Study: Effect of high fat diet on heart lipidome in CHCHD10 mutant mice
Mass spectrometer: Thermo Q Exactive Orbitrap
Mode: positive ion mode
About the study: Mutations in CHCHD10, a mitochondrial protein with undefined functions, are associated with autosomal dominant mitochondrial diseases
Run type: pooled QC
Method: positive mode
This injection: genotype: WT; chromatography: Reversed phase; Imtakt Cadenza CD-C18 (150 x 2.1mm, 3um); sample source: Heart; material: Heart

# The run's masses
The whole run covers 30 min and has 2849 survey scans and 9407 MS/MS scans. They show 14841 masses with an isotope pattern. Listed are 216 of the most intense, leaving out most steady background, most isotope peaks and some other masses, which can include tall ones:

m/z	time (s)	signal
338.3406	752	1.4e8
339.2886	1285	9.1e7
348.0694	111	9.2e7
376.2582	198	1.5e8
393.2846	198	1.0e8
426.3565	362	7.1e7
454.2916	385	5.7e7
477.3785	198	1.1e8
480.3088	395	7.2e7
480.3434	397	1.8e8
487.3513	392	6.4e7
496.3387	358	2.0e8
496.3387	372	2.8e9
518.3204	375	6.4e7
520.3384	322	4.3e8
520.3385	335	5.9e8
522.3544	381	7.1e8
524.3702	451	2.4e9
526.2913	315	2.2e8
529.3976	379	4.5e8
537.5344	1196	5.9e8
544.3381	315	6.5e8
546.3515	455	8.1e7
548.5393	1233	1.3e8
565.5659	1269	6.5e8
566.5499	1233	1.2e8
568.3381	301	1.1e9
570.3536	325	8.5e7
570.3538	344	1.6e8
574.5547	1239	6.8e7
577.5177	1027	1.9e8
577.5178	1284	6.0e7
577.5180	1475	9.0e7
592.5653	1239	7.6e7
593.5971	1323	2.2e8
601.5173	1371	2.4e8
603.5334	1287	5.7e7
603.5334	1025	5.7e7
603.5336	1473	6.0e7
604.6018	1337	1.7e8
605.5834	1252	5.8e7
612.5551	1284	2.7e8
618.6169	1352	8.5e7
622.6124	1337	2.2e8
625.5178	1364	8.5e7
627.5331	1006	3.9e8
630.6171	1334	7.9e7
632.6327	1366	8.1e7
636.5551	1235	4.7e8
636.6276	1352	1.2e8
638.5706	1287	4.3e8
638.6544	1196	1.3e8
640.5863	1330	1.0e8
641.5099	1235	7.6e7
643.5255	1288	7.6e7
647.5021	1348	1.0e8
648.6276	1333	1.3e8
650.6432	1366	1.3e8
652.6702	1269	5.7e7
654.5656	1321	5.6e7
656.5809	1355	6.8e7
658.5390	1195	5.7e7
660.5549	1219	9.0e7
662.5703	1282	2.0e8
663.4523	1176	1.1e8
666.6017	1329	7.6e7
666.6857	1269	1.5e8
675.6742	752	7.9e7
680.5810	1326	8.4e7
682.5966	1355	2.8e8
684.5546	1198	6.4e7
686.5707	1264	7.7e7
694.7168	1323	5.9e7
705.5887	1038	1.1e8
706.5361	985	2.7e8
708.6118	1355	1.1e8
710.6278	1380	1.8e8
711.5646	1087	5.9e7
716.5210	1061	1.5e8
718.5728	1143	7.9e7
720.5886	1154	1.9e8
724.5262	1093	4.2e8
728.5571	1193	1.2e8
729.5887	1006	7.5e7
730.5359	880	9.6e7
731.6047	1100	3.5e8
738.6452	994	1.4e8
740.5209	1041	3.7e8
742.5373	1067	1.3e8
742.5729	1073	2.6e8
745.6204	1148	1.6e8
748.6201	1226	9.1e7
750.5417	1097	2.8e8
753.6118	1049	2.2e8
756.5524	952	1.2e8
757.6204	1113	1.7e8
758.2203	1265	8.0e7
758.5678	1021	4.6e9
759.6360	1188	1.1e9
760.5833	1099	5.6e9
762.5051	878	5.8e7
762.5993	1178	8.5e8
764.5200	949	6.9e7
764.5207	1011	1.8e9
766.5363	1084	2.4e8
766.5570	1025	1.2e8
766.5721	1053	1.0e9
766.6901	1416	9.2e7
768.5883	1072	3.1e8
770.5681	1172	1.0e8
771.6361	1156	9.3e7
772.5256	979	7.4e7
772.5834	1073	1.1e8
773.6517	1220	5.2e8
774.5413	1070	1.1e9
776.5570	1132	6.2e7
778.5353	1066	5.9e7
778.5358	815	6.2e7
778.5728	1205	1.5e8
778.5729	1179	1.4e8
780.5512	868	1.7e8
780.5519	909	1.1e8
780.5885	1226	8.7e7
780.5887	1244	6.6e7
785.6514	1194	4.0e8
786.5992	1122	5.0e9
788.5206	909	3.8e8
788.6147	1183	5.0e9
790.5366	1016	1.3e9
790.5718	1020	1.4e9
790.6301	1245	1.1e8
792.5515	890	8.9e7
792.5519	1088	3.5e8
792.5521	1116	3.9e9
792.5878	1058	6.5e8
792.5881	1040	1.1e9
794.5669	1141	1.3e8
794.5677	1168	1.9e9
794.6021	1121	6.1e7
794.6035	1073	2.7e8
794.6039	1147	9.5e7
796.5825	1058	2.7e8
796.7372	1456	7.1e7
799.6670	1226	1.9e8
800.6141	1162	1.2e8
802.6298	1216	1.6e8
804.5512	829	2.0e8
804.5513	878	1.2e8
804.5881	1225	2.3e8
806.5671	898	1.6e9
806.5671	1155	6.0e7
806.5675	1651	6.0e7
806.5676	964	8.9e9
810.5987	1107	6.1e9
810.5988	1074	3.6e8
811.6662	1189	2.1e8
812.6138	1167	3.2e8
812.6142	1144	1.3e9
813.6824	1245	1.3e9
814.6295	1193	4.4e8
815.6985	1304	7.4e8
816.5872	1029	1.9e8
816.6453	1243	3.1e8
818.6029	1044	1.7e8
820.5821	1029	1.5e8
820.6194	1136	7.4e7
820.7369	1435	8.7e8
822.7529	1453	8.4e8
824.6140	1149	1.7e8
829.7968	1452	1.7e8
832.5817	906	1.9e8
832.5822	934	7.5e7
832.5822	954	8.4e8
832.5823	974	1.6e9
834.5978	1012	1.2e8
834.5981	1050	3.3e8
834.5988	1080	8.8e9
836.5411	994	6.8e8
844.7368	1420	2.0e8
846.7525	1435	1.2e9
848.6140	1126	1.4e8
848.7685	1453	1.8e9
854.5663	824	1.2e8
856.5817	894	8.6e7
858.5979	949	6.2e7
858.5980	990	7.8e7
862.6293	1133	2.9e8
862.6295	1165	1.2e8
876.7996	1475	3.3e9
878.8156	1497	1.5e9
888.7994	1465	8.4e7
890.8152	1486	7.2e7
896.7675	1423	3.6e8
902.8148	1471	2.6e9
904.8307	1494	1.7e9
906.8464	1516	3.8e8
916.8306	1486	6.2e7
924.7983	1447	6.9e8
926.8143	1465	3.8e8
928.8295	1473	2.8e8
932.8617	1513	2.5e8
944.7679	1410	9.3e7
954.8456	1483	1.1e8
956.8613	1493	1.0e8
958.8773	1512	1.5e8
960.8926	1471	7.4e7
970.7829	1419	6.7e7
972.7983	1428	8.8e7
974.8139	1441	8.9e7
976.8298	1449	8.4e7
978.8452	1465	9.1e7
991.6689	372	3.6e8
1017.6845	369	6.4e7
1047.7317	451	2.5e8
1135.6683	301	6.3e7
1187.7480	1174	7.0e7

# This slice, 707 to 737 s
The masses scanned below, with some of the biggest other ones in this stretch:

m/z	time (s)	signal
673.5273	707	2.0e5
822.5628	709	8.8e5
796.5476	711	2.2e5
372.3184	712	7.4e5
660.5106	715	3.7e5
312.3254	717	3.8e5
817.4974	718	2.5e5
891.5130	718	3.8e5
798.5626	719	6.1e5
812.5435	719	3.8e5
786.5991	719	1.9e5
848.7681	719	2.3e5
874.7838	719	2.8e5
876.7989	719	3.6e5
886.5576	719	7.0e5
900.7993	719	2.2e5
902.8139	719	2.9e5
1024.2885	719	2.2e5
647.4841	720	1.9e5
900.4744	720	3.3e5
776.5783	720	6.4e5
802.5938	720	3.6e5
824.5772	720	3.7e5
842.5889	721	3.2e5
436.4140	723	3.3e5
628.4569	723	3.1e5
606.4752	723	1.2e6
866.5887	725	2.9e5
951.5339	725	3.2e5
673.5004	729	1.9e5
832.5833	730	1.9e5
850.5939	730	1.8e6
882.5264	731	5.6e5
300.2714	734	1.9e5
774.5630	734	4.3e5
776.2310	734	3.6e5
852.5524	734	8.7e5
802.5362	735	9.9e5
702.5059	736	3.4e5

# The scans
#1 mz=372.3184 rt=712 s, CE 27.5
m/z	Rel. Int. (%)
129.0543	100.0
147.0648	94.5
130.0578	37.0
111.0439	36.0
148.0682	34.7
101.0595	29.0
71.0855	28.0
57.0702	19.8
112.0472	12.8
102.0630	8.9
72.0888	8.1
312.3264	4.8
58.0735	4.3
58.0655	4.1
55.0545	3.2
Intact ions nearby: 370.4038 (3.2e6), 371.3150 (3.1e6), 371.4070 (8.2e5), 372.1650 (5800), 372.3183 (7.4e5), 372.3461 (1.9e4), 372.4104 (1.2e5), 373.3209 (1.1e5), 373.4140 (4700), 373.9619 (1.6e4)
Likely Di(2-ethylhexyl) adipate, CCCCC(CC)COC(=O)CCCCC(=O)OCC(CC)CCCC (C22H42O4, [M+H]+). What was isolated is the M+1 isotope of that ion. Confidence 0.83.

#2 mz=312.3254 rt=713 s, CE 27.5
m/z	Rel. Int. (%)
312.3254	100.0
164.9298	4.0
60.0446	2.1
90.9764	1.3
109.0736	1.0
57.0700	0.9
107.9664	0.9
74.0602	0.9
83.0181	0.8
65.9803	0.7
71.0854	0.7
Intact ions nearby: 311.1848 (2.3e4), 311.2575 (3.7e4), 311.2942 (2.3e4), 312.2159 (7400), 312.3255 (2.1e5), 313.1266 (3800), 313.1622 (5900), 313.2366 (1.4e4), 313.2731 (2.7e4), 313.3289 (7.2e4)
Tentative composition C20H42NO+. A better scan would help confirm this.

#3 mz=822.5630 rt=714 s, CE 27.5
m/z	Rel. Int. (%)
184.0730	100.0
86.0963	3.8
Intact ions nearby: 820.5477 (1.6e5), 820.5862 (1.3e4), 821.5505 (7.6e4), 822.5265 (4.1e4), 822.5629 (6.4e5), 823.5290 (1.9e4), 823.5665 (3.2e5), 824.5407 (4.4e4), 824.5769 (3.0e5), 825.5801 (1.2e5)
Likely the lipid PC 38:6;O (C46H80NO9P, [M+H]+). Confidence 0.89.

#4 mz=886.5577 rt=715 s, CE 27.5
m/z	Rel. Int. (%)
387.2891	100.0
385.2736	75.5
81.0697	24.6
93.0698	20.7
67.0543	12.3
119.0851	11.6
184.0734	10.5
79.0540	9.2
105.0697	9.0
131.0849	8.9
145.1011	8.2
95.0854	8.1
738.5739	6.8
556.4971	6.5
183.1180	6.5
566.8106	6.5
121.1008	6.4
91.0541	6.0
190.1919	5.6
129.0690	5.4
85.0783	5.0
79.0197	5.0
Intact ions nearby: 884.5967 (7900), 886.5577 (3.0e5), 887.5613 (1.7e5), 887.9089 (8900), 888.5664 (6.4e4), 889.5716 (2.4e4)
C50H81NO10P+; most likely C50H80NO10P as [M+H]+. No structure assigned. Confidence 0.90. Class: Glycerophospholipids.
Fragment ions: 387.2891 C25H39O3+; 385.2736 C25H37O3+; 145.1011 C11H13+; 131.0849 C10H11+; 129.0690 C10H9+; 121.1008 C9H13+; 119.0851 C9H11+; 105.0697 C8H9+; 95.0854 C7H11+; 93.0698 C7H9+; 91.0541 C7H7+; 81.0697 C6H9+; 79.0540 C6H7+; 67.0543 C5H7+

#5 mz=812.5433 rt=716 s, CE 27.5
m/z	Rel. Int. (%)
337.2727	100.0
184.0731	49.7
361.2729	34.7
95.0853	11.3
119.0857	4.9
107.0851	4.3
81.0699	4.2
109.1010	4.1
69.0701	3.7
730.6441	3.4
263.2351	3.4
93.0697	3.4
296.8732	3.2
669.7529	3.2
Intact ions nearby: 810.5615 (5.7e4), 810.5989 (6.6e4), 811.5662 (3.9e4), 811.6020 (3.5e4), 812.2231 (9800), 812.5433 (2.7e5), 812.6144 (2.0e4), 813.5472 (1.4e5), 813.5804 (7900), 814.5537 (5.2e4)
C44H79NO10P+; most likely C44H78NO10P as [M+H]+. No structure assigned. Confidence 0.94. Class: Glycerophospholipids.
Fragment ions: 361.2729 C23H37O3+; 337.2727 C21H37O3+; 119.0857 C9H11+; 109.1010 C8H13+; 107.0851 C8H11+; 95.0853 C7H11+; 81.0699 C6H9+

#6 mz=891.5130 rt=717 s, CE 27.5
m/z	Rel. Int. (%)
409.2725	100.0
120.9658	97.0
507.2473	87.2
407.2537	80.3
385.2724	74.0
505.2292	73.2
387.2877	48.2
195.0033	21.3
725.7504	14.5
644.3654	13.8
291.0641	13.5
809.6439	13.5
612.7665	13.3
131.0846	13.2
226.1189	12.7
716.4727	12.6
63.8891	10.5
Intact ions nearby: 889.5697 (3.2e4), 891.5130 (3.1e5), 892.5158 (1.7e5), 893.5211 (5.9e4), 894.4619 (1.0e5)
C50H77NaO10P+; most likely C50H77O10P as [M+Na]+. No structure assigned. Confidence 0.77. Class: Glycerophospholipids.
Fragment ions: 507.2473 C25H41NaO7P+; 409.2725 C27H37O3+; 385.2724 C25H37O3+; 291.0641 C18H11O4+; 226.1189 C12H18O4+•; 195.0033 C3H9NaO6P+; 131.0846 C10H11+

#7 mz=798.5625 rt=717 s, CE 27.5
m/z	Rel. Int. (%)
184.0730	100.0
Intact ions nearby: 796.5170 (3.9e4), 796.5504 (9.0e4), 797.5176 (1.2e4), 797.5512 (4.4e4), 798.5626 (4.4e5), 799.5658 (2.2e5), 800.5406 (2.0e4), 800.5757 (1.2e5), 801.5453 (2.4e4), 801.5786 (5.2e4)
The ion is C42H82NNaO9P+. Confidence 0.91. Class: Glycerophospholipids. This ion alone may not settle the call.

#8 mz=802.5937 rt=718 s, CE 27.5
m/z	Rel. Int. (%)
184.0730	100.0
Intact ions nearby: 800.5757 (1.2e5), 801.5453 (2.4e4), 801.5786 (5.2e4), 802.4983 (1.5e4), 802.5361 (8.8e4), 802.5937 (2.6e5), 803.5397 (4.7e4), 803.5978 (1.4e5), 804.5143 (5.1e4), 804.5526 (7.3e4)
Likely the lipid PC 36:2;O (C44H84NO9P, [M+H]+). Confidence 0.84.

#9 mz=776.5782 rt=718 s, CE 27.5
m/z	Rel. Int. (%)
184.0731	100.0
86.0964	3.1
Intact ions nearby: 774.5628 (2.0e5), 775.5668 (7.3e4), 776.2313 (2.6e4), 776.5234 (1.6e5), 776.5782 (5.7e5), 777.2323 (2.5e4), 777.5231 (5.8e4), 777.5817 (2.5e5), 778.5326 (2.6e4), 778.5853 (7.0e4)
Likely the lipid PC 34:1;O (C42H82NO9P, [M+H]+). Confidence 0.74.

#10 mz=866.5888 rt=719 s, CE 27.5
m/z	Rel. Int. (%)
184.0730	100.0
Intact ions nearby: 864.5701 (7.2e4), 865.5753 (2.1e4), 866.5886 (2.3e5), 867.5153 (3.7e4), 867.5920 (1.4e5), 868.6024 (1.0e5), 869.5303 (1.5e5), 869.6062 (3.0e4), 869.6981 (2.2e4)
Tentative composition C48H85NO10P+. Confidence 0.90. Class: Glycerophospholipids.

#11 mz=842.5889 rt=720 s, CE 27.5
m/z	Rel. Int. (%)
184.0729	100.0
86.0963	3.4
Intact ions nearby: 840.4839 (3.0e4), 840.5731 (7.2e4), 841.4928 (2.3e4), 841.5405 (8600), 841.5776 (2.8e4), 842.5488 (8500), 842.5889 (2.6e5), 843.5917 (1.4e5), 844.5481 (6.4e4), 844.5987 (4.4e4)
C46H85NO10P+; most likely C46H84NO10P as [M+H]+. No structure assigned. Confidence 0.83. Class: Glycerophospholipids.

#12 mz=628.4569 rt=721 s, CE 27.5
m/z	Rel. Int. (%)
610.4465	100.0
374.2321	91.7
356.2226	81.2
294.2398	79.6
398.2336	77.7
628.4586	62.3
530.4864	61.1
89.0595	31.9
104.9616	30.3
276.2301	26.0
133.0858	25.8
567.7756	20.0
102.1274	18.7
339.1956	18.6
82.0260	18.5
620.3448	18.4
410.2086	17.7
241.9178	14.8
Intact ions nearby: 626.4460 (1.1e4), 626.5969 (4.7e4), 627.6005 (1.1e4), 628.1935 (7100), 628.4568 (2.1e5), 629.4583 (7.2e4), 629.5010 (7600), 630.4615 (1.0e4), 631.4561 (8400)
Tentative composition C33H67NNaO6S+. Confidence 0.61.
Fragment ions: 628.4586 C33H67NNaO6S+ (precursor); 610.4465 C33H65NNaO5S+ (H2O lost); 398.2336 C19H37NNaO4S+; 374.2321 C17H37NNaO4S+; 356.2226 C17H35NNaO3S+; 294.2398 C16H33NNaO2+; 276.2301 C16H31NNaO+; 104.9616 H2NaO3S+; 102.1274 C6H16N+; 82.0260 C2H5NNaO+

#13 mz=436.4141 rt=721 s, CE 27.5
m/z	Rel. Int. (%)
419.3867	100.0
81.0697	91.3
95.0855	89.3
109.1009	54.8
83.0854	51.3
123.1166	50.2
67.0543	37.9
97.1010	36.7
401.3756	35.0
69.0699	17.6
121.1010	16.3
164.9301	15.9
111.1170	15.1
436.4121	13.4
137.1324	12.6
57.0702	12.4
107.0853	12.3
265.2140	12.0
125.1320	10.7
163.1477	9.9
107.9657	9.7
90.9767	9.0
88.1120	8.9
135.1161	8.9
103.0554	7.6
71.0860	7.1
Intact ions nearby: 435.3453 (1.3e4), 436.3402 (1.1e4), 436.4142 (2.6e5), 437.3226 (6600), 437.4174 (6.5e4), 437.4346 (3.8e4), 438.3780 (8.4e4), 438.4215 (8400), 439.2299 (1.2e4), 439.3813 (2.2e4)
The ion is C28H54NO2+. Confidence 0.99.
Fragment ions: 436.4121 C28H54NO2+ (precursor); 419.3867 C28H51O2+ (NH3 lost); 163.1477 C12H19+; 137.1324 C10H17+; 135.1161 C10H15+; 125.1320 C9H17+; 123.1166 C9H15+; 121.1010 C9H13+; 111.1170 C8H15+; 109.1009 C8H13+; 107.0853 C8H11+; 97.1010 C7H13+; 95.0855 C7H11+; 88.1120 C5H14N+; 83.0854 C6H11+; 81.0697 C6H9+; 71.0860 C5H11+; 69.0699 C5H9+; 67.0543 C5H7+; 57.0702 C4H9+

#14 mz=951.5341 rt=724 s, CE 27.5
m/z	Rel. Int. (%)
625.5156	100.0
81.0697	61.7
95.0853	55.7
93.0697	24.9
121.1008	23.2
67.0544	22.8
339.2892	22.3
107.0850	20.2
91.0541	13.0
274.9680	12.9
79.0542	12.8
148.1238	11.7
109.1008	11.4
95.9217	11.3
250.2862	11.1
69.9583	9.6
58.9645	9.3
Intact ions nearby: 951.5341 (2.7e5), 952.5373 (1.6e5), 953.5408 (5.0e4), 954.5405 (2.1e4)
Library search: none. No confident formula. Small ions: 121.1008 C9H13+, 109.1008 C8H13+, 107.0850 C8H11+, 95.0853 C7H11+, 93.0697 C7H9+, 91.0541 C7H7+, 81.0697 C6H9+, 79.0542 C6H7+, 67.0544 C5H7+.

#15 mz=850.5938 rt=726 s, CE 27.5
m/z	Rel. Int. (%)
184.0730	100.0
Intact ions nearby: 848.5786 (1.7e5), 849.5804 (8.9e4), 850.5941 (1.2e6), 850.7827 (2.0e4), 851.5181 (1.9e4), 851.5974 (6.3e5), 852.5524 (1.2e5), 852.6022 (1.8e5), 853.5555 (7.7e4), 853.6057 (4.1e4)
C48H85NO9P+; most likely C48H84NO9P as [M+H]+. No structure assigned. Confidence 0.89. Class: Glycerophospholipids.

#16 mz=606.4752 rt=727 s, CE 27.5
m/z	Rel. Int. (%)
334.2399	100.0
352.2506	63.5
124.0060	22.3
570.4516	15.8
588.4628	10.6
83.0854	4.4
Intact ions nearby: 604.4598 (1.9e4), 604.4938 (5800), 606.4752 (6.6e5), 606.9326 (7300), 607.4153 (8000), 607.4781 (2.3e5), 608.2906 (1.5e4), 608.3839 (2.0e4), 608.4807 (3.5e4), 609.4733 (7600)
C33H68NO6S+; most likely C33H67NO6S as [M+H]+. No structure assigned. Confidence 0.86. Class: Fatty Acyls.
Chance of each structure for C33H67NO6S [M+H]+: CC(C)CCCCCCCCCCCC(O)C(=O)NC(CS(=O)(=O)O)C(O)CCCCCCCCCCCC(C)C (in silico): 0.07; CCCCCCCCCCCCCCC(O)C(=O)NC(CS(=O)(=O)O)C(O)CCCCCCCCCCCCCC: 0.04; none of these: 0.89
Fragment ions: 588.4628 C33H66NO5S+ (H2O lost); 352.2506 C17H38NO4S+; 334.2399 C17H36NO3S+; 124.0060 C2H6NO3S+; 83.0854 C6H11+

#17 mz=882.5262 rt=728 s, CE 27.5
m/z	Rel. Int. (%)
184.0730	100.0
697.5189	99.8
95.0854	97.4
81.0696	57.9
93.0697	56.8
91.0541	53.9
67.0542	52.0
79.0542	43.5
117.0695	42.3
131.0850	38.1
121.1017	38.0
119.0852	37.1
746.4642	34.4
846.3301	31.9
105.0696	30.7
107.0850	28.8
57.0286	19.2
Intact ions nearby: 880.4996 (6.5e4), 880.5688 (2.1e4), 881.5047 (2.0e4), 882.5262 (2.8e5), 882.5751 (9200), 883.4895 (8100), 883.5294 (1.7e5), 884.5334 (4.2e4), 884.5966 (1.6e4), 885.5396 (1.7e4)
Fragments are those of a phosphatidylserine. Mass fits PS 44:11, C50H76NO10P, as [M+H]+.
Fragment ions: 697.5189 C47H69O4+; 131.0850 C10H11+; 121.1017 C9H13+; 119.0852 C9H11+; 117.0695 C9H9+; 107.0850 C8H11+; 105.0696 C8H9+; 95.0854 C7H11+; 93.0697 C7H9+; 91.0541 C7H7+; 81.0696 C6H9+; 79.0542 C6H7+; 67.0542 C5H7+

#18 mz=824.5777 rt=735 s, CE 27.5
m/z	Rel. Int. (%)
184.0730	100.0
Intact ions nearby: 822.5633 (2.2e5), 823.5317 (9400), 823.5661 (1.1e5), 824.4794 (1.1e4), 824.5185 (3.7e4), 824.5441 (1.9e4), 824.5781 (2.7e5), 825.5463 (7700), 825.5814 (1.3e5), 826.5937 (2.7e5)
This mass peaks at the same time as that of scan 8, and the two masses fit one molecule, C44H84NO9P, as [M+H]+ there and [M+Na]+ here. From this scan alone: Likely the lipid PC 38:5;O (C46H82NO9P, [M+H]+). Confidence 0.82.

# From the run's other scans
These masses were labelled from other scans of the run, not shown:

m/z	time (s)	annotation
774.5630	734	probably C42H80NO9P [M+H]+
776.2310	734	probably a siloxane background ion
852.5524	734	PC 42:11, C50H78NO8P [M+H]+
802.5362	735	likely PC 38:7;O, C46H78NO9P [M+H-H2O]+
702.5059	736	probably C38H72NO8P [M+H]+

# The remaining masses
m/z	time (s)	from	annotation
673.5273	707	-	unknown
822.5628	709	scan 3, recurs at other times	likely PC 38:6;O, C46H80NO9P [M+H]+ (perhaps background, or a peak's tail)
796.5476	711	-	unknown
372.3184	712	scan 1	perhaps an isotope peak of C22H43O4+
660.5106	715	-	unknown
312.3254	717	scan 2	tentatively C20H42NO+
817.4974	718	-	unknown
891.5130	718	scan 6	probably C50H77O10P [M+Na]+
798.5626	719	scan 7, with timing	probably [M+Na]+ of the molecule that gives 776.5783 (likely PC 34:1;O)
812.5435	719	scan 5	probably C44H78NO10P [M+H]+
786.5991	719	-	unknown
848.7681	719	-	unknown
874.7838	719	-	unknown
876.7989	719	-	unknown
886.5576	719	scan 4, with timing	probably [M+NH4]+ of the molecule that gives 891.5130 (C50H77O10P)
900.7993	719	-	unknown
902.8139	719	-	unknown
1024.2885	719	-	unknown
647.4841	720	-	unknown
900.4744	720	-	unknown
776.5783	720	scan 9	likely PC 34:1;O, C42H82NO9P [M+H]+
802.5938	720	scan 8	likely PC 36:2;O, C44H84NO9P [M+H]+
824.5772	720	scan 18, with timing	likely PC 38:5;O, C46H82NO9P [M+H]+, though it may just be [M+Na]+ of the molecule that gives 802.5938 (likely PC 36:2;O)
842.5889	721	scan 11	probably C46H84NO10P [M+H]+
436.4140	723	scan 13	C28H54NO2+
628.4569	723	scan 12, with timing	probably [M+Na]+ of the molecule that gives 606.4752 (C33H67NO6S)
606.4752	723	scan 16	probably C33H67NO6S [M+H]+
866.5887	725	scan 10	tentatively C48H85NO10P+
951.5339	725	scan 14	unknown
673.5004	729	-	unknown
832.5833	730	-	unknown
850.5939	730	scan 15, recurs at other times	probably C48H84NO9P [M+H]+ (perhaps background, or a peak's tail)
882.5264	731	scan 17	PS 44:11, C50H76NO10P [M+H]+
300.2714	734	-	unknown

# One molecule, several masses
- At 718 s, 2 masses probably come from one molecule, C50H77O10P: 891.5130 [M+Na]+ and 886.5576 [M+NH4]+.
- At 720 s, 2 masses probably come from one molecule, likely PC 34:1;O (C42H82NO9P): 776.5783 [M+H]+ and 798.5626 [M+Na]+.
- At 723 s, 2 masses probably come from one molecule, C33H67NO6S: 606.4752 [M+H]+ and 628.4569 [M+Na]+.